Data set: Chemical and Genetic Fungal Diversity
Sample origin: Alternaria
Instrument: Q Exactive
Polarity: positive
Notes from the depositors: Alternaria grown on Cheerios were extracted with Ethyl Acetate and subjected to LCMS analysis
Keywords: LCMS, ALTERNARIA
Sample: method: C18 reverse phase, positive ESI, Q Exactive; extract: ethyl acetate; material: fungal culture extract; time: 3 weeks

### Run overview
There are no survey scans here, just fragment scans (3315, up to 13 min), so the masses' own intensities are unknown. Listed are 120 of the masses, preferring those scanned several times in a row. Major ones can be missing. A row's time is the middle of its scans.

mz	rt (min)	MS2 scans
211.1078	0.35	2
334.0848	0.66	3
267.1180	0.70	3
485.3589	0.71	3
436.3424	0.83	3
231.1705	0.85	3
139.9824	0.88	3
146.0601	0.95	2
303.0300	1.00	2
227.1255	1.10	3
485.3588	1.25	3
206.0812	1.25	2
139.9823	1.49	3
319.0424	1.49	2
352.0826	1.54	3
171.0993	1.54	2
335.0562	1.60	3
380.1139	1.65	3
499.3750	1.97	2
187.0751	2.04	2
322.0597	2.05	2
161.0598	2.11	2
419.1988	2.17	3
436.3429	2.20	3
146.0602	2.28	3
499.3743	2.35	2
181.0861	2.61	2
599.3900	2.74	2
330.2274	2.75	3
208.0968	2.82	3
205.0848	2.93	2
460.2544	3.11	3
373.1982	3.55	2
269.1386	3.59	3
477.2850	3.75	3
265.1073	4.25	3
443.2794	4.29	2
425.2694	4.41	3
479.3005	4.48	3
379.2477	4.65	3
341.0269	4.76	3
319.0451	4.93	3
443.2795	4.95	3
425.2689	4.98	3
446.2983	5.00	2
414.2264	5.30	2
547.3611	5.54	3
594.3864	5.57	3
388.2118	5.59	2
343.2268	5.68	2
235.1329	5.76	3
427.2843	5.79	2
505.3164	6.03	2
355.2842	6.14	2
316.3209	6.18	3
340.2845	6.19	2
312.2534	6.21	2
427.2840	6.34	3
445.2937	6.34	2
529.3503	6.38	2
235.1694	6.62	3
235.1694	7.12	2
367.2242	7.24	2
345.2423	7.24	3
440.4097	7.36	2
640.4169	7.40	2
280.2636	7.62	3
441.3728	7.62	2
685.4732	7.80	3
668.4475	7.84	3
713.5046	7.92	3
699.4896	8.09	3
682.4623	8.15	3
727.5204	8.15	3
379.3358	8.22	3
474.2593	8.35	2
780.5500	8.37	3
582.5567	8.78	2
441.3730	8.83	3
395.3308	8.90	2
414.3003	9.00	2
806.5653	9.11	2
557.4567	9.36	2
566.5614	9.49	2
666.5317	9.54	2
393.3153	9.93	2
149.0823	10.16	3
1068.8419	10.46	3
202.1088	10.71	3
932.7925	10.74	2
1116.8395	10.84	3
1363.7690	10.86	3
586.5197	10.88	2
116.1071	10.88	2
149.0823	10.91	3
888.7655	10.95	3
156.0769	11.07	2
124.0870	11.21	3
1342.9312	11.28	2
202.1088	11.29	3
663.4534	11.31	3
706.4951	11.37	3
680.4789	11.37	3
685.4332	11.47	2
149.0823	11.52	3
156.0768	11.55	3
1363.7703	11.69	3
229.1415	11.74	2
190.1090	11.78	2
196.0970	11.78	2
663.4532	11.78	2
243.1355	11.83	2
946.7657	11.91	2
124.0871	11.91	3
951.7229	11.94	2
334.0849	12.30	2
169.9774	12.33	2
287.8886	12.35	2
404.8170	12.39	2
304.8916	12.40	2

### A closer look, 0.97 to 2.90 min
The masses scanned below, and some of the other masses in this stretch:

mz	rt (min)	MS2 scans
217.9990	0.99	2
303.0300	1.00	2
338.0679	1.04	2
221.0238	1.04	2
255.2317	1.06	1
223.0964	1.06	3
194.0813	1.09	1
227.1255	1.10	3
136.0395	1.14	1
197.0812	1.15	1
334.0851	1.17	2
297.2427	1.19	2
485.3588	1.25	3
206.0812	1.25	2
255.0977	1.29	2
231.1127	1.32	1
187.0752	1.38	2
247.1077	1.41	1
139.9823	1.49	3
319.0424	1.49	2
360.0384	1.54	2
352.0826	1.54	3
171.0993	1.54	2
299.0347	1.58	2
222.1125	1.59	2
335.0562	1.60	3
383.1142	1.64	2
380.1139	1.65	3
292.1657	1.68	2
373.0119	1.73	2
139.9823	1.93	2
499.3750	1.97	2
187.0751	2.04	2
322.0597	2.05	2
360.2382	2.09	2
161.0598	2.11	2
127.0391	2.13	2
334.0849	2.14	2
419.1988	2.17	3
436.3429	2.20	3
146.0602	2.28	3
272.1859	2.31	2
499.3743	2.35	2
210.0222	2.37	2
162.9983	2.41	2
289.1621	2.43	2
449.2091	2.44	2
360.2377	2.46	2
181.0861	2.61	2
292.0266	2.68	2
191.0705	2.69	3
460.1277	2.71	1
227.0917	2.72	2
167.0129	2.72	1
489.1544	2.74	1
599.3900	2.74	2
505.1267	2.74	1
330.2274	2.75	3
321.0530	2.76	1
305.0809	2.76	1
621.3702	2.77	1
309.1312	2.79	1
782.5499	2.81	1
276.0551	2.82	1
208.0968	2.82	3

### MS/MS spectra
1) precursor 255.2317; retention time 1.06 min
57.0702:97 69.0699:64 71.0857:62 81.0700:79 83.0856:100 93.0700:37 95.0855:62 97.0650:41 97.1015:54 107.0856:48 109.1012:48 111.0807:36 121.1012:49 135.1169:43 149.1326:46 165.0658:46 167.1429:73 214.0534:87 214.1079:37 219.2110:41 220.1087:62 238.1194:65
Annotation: Composition C16H31O2+; not identified further. Estimated probability 1.00.
Fragment ions:
- 57.0702 C4H9+
- 69.0699 C5H9+
- 71.0857 C5H11+
- 81.0700 C6H9+
- 83.0856 C6H11+
- 93.0700 C7H9+
- 95.0855 C7H11+
- 97.0650 C6H9O+
- 97.1015 C7H13+
- 107.0856 C8H11+
- 109.1012 C8H13+
- 111.0807 C7H11O+
- 121.1012 C9H13+
- 135.1169 C10H15+
- 167.1429 C11H19O+ (loss of C5H12O)
- 219.2110 C16H27+ (loss of 2 H2O)

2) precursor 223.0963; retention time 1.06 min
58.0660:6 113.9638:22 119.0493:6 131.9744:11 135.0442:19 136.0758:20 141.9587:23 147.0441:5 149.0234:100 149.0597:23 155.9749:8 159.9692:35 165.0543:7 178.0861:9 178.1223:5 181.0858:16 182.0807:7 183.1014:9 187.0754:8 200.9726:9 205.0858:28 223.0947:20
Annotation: Ion C12H15O4+, likely [M+H]+ of C12H14O4; structure open. Estimated probability 0.96.
Fragment ions:
- 119.0493 C8H7O+
- 135.0442 C8H7O2+ (loss of C4H8O2)
- 147.0441 C9H7O2+ (loss of C3H8O2)
- 149.0234 C8H5O3+ (loss of C4H10O)
- 149.0597 C9H9O2+ (loss of C3H6O2)
- 165.0543 C9H9O3+ (loss of C3H6O)
- 181.0858 C10H13O3+ (loss of C2H2O)
- 187.0754 C12H11O2+ (loss of 2 H2O)
- 205.0858 C12H13O3+ (loss of H2O)
- 223.0947 precursor

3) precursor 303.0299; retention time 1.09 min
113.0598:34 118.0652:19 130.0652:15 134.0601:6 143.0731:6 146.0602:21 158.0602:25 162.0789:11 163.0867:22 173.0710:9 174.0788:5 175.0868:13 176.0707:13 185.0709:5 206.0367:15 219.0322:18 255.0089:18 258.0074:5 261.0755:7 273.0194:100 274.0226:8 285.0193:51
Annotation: Ion C12H13Cl2N2O3+, likely [M+H]+ of C12H12Cl2N2O3; structure open. Estimated probability 0.92.
Fragment ions:
- 113.0598 C6H9O2+
- 118.0652 C8H8N+
- 130.0652 C9H8N+
- 134.0601 C8H8NO+
- 146.0602 C9H8NO+
- 158.0602 C10H8NO+
- 162.0789 C9H10N2O+•
- 163.0867 C9H11N2O+
- 173.0710 C10H9N2O+
- 175.0868 C10H11N2O+
- 176.0707 C10H10NO2+
- 185.0709 C11H9N2O+
- 206.0367 C11H9ClNO+ (loss of CH4ClNO2)
- 219.0322 C11H8ClN2O+
- 255.0089 C11H9Cl2N2O+ (loss of CH4O2)
- 273.0194 C11H11Cl2N2O2+ (loss of CH2O)
- 285.0193 C12H11Cl2N2O2+ (loss of H2O)

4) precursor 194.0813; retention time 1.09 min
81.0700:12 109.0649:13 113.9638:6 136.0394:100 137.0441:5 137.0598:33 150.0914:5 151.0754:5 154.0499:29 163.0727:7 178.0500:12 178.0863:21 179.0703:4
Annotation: Composition C10H12NO3+; not identified further. Estimated probability 0.99.
Fragment ions:
- 81.0700 C6H9+
- 109.0649 C7H9O+ (loss of C3H3NO2)
- 136.0394 C7H6NO2+ (loss of C3H6O)
- 137.0598 C8H9O2+ (loss of C2H3NO)
- 150.0914 C9H12NO+ (loss of CO2)
- 151.0754 C9H11O2+ (loss of HNCO)
- 154.0499 C7H8NO3+ (loss of C3H4)
- 178.0500 C9H8NO3+ (loss of CH4)

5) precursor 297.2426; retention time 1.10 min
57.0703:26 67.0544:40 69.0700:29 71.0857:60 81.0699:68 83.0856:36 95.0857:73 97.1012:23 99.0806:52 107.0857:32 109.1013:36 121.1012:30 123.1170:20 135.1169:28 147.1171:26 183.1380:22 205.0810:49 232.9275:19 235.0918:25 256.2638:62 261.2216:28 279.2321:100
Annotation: Composition C18H33O3+; not identified further. Estimated probability 1.00.
Fragment ions:
- 57.0703 C4H9+
- 67.0544 C5H7+
- 69.0700 C5H9+
- 71.0857 C5H11+
- 81.0699 C6H9+
- 83.0856 C6H11+
- 95.0857 C7H11+
- 97.1012 C7H13+
- 99.0806 C6H11O+
- 107.0857 C8H11+
- 109.1013 C8H13+
- 121.1012 C9H13+
- 123.1170 C9H15+
- 135.1169 C10H15+
- 147.1171 C11H15+
- 183.1380 C11H19O2+
- 261.2216 C18H29O+ (loss of 2 H2O)
- 279.2321 C18H31O2+ (loss of H2O)

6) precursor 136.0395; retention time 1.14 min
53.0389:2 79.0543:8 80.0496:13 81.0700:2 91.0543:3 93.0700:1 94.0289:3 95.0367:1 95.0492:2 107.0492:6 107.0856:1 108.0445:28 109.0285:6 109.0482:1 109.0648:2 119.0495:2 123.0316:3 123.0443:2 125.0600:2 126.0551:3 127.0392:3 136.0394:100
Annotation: Composition C7H6NO2+; not identified further. Estimated probability 0.98.
Fragment ions:
- 53.0389 C4H5+ (loss of C3HNO2)
- 80.0496 C5H6N+ (loss of C2O2)
- 94.0289 C5H4NO+ (loss of C2H2O)
- 108.0445 C6H6NO+ (loss of CO)
- 109.0285 C6H5O2+ (loss of HCN)
- 123.0316 C6H5NO2+•
- 136.0394 precursor

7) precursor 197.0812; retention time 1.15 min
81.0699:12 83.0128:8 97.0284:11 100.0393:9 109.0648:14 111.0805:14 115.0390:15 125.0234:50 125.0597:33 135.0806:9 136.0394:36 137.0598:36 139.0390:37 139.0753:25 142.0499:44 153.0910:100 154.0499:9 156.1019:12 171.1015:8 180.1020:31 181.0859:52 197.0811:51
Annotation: Composition C10H13O4+; not identified further. Estimated probability 0.99.
Fragment ions:
- 81.0699 C6H9+
- 83.0128 C4H3O2+
- 97.0284 C5H5O2+
- 109.0648 C7H9O+ (loss of C3H4O3)
- 111.0805 C7H11O+ (loss of C3H2O3)
- 115.0390 C5H7O3+ (loss of C5H6O)
- 125.0234 C6H5O3+ (loss of C4H8O)
- 125.0597 C7H9O2+ (loss of C3H4O2)
- 135.0806 C9H11O+ (loss of CH2O3)
- 137.0598 C8H9O2+ (loss of C2H4O2)
- 139.0390 C7H7O3+ (loss of C3H6O)
- 139.0753 C8H11O2+ (loss of C2H2O2)
- 153.0910 C9H13O2+ (loss of CO2)
- 197.0811 precursor

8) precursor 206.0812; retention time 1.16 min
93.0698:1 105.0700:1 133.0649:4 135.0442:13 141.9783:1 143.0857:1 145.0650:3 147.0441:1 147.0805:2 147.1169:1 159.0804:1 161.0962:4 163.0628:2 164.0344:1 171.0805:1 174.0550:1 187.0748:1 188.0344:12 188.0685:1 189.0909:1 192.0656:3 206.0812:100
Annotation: Composition C11H12NO3+; not identified further. Estimated probability 0.99.
Fragment ions:
- 93.0698 C7H9+
- 105.0700 C8H9+
- 133.0649 C9H9O+ (loss of C2H3NO2)
- 135.0442 C8H7O2+ (loss of C3H5NO)
- 145.0650 C10H9O+ (loss of CH3NO2)
- 147.0441 C9H7O2+ (loss of C2H5NO)
- 147.0805 C10H11O+ (loss of CHNO2)
- 163.0628 C9H9NO2+•
- 164.0344 C8H6NO3+ (loss of C3H6)
- 174.0550 C10H8NO2+ (loss of CH4O)
- 192.0656 C10H10NO3+ (loss of CH2)
- 206.0812 precursor

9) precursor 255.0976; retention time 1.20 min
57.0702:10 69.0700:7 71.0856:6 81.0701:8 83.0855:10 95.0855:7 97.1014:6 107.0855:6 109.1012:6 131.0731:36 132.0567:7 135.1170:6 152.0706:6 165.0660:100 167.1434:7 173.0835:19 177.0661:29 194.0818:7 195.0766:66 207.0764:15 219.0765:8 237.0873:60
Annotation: Composition C11H15N2O5+; not identified further. Estimated probability 1.00. Likely class: Benzene and substituted derivatives.
Fragment ions:
- 57.0702 C4H9+
- 69.0700 C5H9+
- 71.0856 C5H11+
- 81.0701 C6H9+
- 83.0855 C6H11+
- 95.0855 C7H11+
- 97.1014 C7H13+
- 107.0855 C8H11+
- 109.1012 C8H13+
- 131.0731 C9H9N+•
- 135.1170 C10H15+
- 152.0706 C8H10NO2+
- 165.0660 C8H9N2O2+ (loss of C3H6O3)
- 177.0661 C9H9N2O2+ (loss of C2H6O3)
- 194.0818 C10H12NO3+ (loss of CH3NO2)
- 195.0766 C9H11N2O3+ (loss of C2H4O2)
- 207.0764 C10H11N2O3+ (loss of CH4O2)
- 219.0765 C11H11N2O3+ (loss of 2 H2O)
- 237.0873 C11H13N2O4+ (loss of H2O)

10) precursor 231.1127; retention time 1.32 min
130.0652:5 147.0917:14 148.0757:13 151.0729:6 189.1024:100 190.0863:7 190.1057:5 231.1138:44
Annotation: Ion C13H15N2O2+, likely [M+H]+ of C13H14N2O2; structure open. Estimated probability 0.93. Likely class: Indoles and derivatives.
Fragment ions:
- 130.0652 C9H8N+
- 147.0917 C9H11N2+ (loss of C4H4O2)
- 148.0757 C9H10NO+ (loss of C4H5NO)
- 189.1024 C11H13N2O+ (loss of C2H2O)
- 190.0863 C11H12NO2+ (loss of C2H3N)
- 231.1138 precursor

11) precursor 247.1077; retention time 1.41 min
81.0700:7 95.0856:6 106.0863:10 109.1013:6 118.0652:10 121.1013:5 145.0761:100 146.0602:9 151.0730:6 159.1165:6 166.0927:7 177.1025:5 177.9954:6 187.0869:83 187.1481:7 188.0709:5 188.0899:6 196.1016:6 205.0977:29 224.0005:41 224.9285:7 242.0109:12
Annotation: Ion C13H15N2O3+, likely [M+H]+ of C13H14N2O3; structure open. Estimated probability 0.89.
Fragment ions:
- 81.0700 C6H9+
- 95.0856 C7H11+
- 118.0652 C8H8N+
- 121.1013 C9H13+
- 145.0761 C9H9N2+
- 146.0602 C9H8NO+
- 159.1165 C12H15+ (loss of CN2O3)
- 177.1025 C10H13N2O+ (loss of C3H2O2)
- 187.0869 C11H11N2O+ (loss of C2H4O2)
- 188.0709 C11H10NO2+ (loss of C2H5NO)
- 205.0977 C11H13N2O2+ (loss of C2H2O)

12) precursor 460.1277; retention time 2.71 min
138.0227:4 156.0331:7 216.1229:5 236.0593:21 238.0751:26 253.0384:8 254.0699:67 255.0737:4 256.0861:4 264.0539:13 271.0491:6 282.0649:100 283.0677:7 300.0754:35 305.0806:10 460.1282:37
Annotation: Candidate ion formulas, none certain: C19H26NO10S+ 0.43.

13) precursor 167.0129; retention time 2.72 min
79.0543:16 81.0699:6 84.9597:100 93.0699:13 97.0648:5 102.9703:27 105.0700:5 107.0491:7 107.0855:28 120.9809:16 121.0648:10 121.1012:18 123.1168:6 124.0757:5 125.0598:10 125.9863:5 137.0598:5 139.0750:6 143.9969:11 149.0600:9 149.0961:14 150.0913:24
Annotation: Likely calcium adduct ion: CaC5H7N2O2+. Estimated probability 0.54.

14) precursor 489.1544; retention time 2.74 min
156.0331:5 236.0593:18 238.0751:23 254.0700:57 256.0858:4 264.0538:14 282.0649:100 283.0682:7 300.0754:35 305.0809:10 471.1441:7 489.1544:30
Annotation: Candidate ion formulas, none certain: C20H29N2O10S+ 0.10.

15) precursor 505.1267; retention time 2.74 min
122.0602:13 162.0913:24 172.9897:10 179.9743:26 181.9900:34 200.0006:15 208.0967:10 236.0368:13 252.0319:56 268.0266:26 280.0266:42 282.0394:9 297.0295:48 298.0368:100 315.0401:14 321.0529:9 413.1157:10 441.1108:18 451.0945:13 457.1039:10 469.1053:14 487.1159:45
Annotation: Likely iron adduct ion: FeC16H35NO11S+. Estimated probability 0.80.

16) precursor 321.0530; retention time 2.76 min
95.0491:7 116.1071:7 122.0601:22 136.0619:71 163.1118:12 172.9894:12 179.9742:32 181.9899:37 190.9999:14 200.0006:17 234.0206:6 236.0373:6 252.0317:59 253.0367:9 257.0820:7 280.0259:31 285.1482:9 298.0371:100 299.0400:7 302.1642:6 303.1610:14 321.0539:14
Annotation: Likely iron adduct ion: FeC13H17N2O4+. Estimated probability 0.72.

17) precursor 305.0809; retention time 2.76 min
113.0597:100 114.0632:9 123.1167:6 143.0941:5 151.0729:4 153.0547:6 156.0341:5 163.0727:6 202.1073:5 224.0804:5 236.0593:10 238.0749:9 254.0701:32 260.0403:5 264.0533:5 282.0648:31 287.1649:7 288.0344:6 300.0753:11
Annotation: By mass alone: 153.0547 C8H9O3+, 123.1167 C9H15+, 113.0597 C6H9O2+.

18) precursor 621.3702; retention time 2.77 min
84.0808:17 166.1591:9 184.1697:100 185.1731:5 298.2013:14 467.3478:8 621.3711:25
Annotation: By mass alone: 166.1591 C11H20N+, 84.0808 C5H10N+. Candidate ion formulas, none certain: C28H53N4O11+ 0.19.

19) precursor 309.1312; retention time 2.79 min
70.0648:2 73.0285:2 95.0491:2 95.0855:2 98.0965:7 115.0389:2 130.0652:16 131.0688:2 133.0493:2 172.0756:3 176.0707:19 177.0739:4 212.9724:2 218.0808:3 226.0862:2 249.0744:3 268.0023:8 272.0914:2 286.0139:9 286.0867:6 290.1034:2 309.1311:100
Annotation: Best ion formula, uncertain: C14H22NaO6+. This ion alone may not settle the call.

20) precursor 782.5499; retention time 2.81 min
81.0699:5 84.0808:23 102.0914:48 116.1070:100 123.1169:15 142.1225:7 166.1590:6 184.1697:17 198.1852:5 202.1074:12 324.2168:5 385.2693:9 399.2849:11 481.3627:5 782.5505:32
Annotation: By mass alone: 166.1590 C11H20N+, 142.1225 C8H16NO+, 123.1169 C9H15+, 116.1070 C6H14NO+, 102.0914 C5H12NO+, 84.0808 C5H10N+.

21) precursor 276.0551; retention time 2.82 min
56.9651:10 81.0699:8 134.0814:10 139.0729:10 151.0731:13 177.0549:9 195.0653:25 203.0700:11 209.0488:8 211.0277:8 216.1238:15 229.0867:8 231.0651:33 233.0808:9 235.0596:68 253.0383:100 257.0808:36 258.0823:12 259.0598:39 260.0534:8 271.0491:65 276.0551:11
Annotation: Likely metal adduct ion. Estimated probability 0.56.

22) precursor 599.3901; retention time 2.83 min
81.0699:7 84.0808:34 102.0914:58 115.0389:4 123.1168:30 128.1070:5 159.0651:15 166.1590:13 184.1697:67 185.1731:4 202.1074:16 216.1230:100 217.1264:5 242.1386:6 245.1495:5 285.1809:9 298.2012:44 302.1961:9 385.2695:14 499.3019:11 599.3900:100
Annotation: Best ion formula, uncertain: C31H55N2O9+. Estimated probability 0.67.
Fragment ions:
- 81.0699 C6H9+
- 84.0808 C5H10N+
- 102.0914 C5H12NO+
- 115.0389 C5H7O3+
- 123.1168 C9H15+
- 128.1070 C7H14NO+
- 159.0651 C7H11O4+
- 166.1590 C11H20N+
- 184.1697 C11H22NO+
- 202.1074 C9H16NO4+
- 216.1230 C10H18NO4+
- 242.1386 C12H20NO4+
- 245.1495 C11H21N2O4+
- 285.1809 C14H25N2O4+
- 298.2012 C16H28NO4+
- 302.1961 C15H28NO5+
- 385.2695 C20H37N2O5+
- 499.3019 C25H43N2O8+
- 599.3900 precursor

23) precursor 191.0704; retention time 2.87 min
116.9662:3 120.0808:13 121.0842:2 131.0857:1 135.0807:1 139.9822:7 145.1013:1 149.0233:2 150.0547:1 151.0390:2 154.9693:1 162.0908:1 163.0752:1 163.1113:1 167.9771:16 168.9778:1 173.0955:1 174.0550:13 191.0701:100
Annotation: By mass alone: 131.0857 C10H11+.

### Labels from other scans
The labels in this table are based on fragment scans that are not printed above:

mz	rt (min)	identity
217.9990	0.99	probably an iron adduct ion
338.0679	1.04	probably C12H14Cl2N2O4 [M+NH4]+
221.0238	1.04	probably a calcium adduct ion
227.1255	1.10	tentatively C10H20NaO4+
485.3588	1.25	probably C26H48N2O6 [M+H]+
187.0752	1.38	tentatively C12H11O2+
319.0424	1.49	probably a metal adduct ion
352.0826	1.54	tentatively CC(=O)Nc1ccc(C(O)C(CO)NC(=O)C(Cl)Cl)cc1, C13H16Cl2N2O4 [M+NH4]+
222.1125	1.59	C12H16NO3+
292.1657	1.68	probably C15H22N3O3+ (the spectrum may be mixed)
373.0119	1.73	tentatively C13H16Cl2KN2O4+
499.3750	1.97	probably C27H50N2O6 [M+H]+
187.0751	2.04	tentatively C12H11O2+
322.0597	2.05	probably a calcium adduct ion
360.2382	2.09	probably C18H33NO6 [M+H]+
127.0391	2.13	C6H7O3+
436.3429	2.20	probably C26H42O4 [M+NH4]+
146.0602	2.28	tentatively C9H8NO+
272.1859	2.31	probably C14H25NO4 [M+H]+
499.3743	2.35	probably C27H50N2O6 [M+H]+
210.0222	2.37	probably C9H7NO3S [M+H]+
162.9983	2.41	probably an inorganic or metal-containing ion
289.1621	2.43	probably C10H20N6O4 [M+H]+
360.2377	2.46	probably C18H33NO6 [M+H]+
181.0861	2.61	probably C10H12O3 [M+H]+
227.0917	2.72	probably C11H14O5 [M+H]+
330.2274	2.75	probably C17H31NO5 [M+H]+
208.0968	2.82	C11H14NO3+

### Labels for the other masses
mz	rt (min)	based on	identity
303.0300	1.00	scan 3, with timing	probably [M+H-H2O]+ of the molecule that gives 338.0679 (C12H14Cl2N2O4)
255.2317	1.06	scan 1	C16H31O2+
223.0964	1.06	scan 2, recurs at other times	probably C12H14O4 [M+H]+ (perhaps background, or a peak's tail)
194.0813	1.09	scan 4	C10H12NO3+
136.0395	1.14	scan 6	C7H6NO2+
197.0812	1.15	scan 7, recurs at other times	C10H13O4+ (perhaps background, or a peak's tail)
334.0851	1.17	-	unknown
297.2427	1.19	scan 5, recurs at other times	C18H33O3+ (perhaps background, or a peak's tail)
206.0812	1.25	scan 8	C11H12NO3+
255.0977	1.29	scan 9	C11H15N2O5+
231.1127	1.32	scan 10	probably C13H14N2O2 [M+H]+
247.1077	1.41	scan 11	probably C13H14N2O3 [M+H]+
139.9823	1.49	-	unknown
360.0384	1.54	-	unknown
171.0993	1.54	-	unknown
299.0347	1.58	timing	probably [M+H-2H2O]+ of the molecule that gives 352.0826 (tentatively CC(=O)Nc1ccc(C(O)C(CO)NC(=O)C(Cl)Cl)cc1)
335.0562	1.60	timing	probably [M+H]+ of the molecule that gives 352.0826 (tentatively CC(=O)Nc1ccc(C(O)C(CO)NC(=O)C(Cl)Cl)cc1)
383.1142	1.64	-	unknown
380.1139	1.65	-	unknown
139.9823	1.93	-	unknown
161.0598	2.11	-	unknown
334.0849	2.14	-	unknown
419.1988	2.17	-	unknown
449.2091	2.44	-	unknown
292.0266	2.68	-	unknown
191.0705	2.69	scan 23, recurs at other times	unknown (perhaps background, or a peak's tail)
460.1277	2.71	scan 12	unknown
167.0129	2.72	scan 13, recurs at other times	probably a calcium adduct ion (perhaps background, or a peak's tail)
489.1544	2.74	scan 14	unknown
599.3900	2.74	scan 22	tentatively C31H55N2O9+
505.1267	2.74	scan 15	probably an iron adduct ion
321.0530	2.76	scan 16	probably an iron adduct ion
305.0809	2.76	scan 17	unknown
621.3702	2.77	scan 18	unknown
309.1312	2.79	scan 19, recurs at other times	tentatively C14H22NaO6+ (perhaps background, or a peak's tail)
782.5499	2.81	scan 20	unknown
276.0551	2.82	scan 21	probably a metal adduct ion

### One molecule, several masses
- At 1.04 min, 2 masses probably come from one molecule, C12H14Cl2N2O4: 338.0679 [M+NH4]+ and 303.0300 [M+H-H2O]+.
- At 1.54 min, 3 masses probably come from one molecule, tentatively CC(=O)Nc1ccc(C(O)C(CO)NC(=O)C(Cl)Cl)cc1 (C13H16Cl2N2O4): 352.0826 [M+NH4]+, 335.0562 [M+H]+ and 299.0347 [M+H-2H2O]+.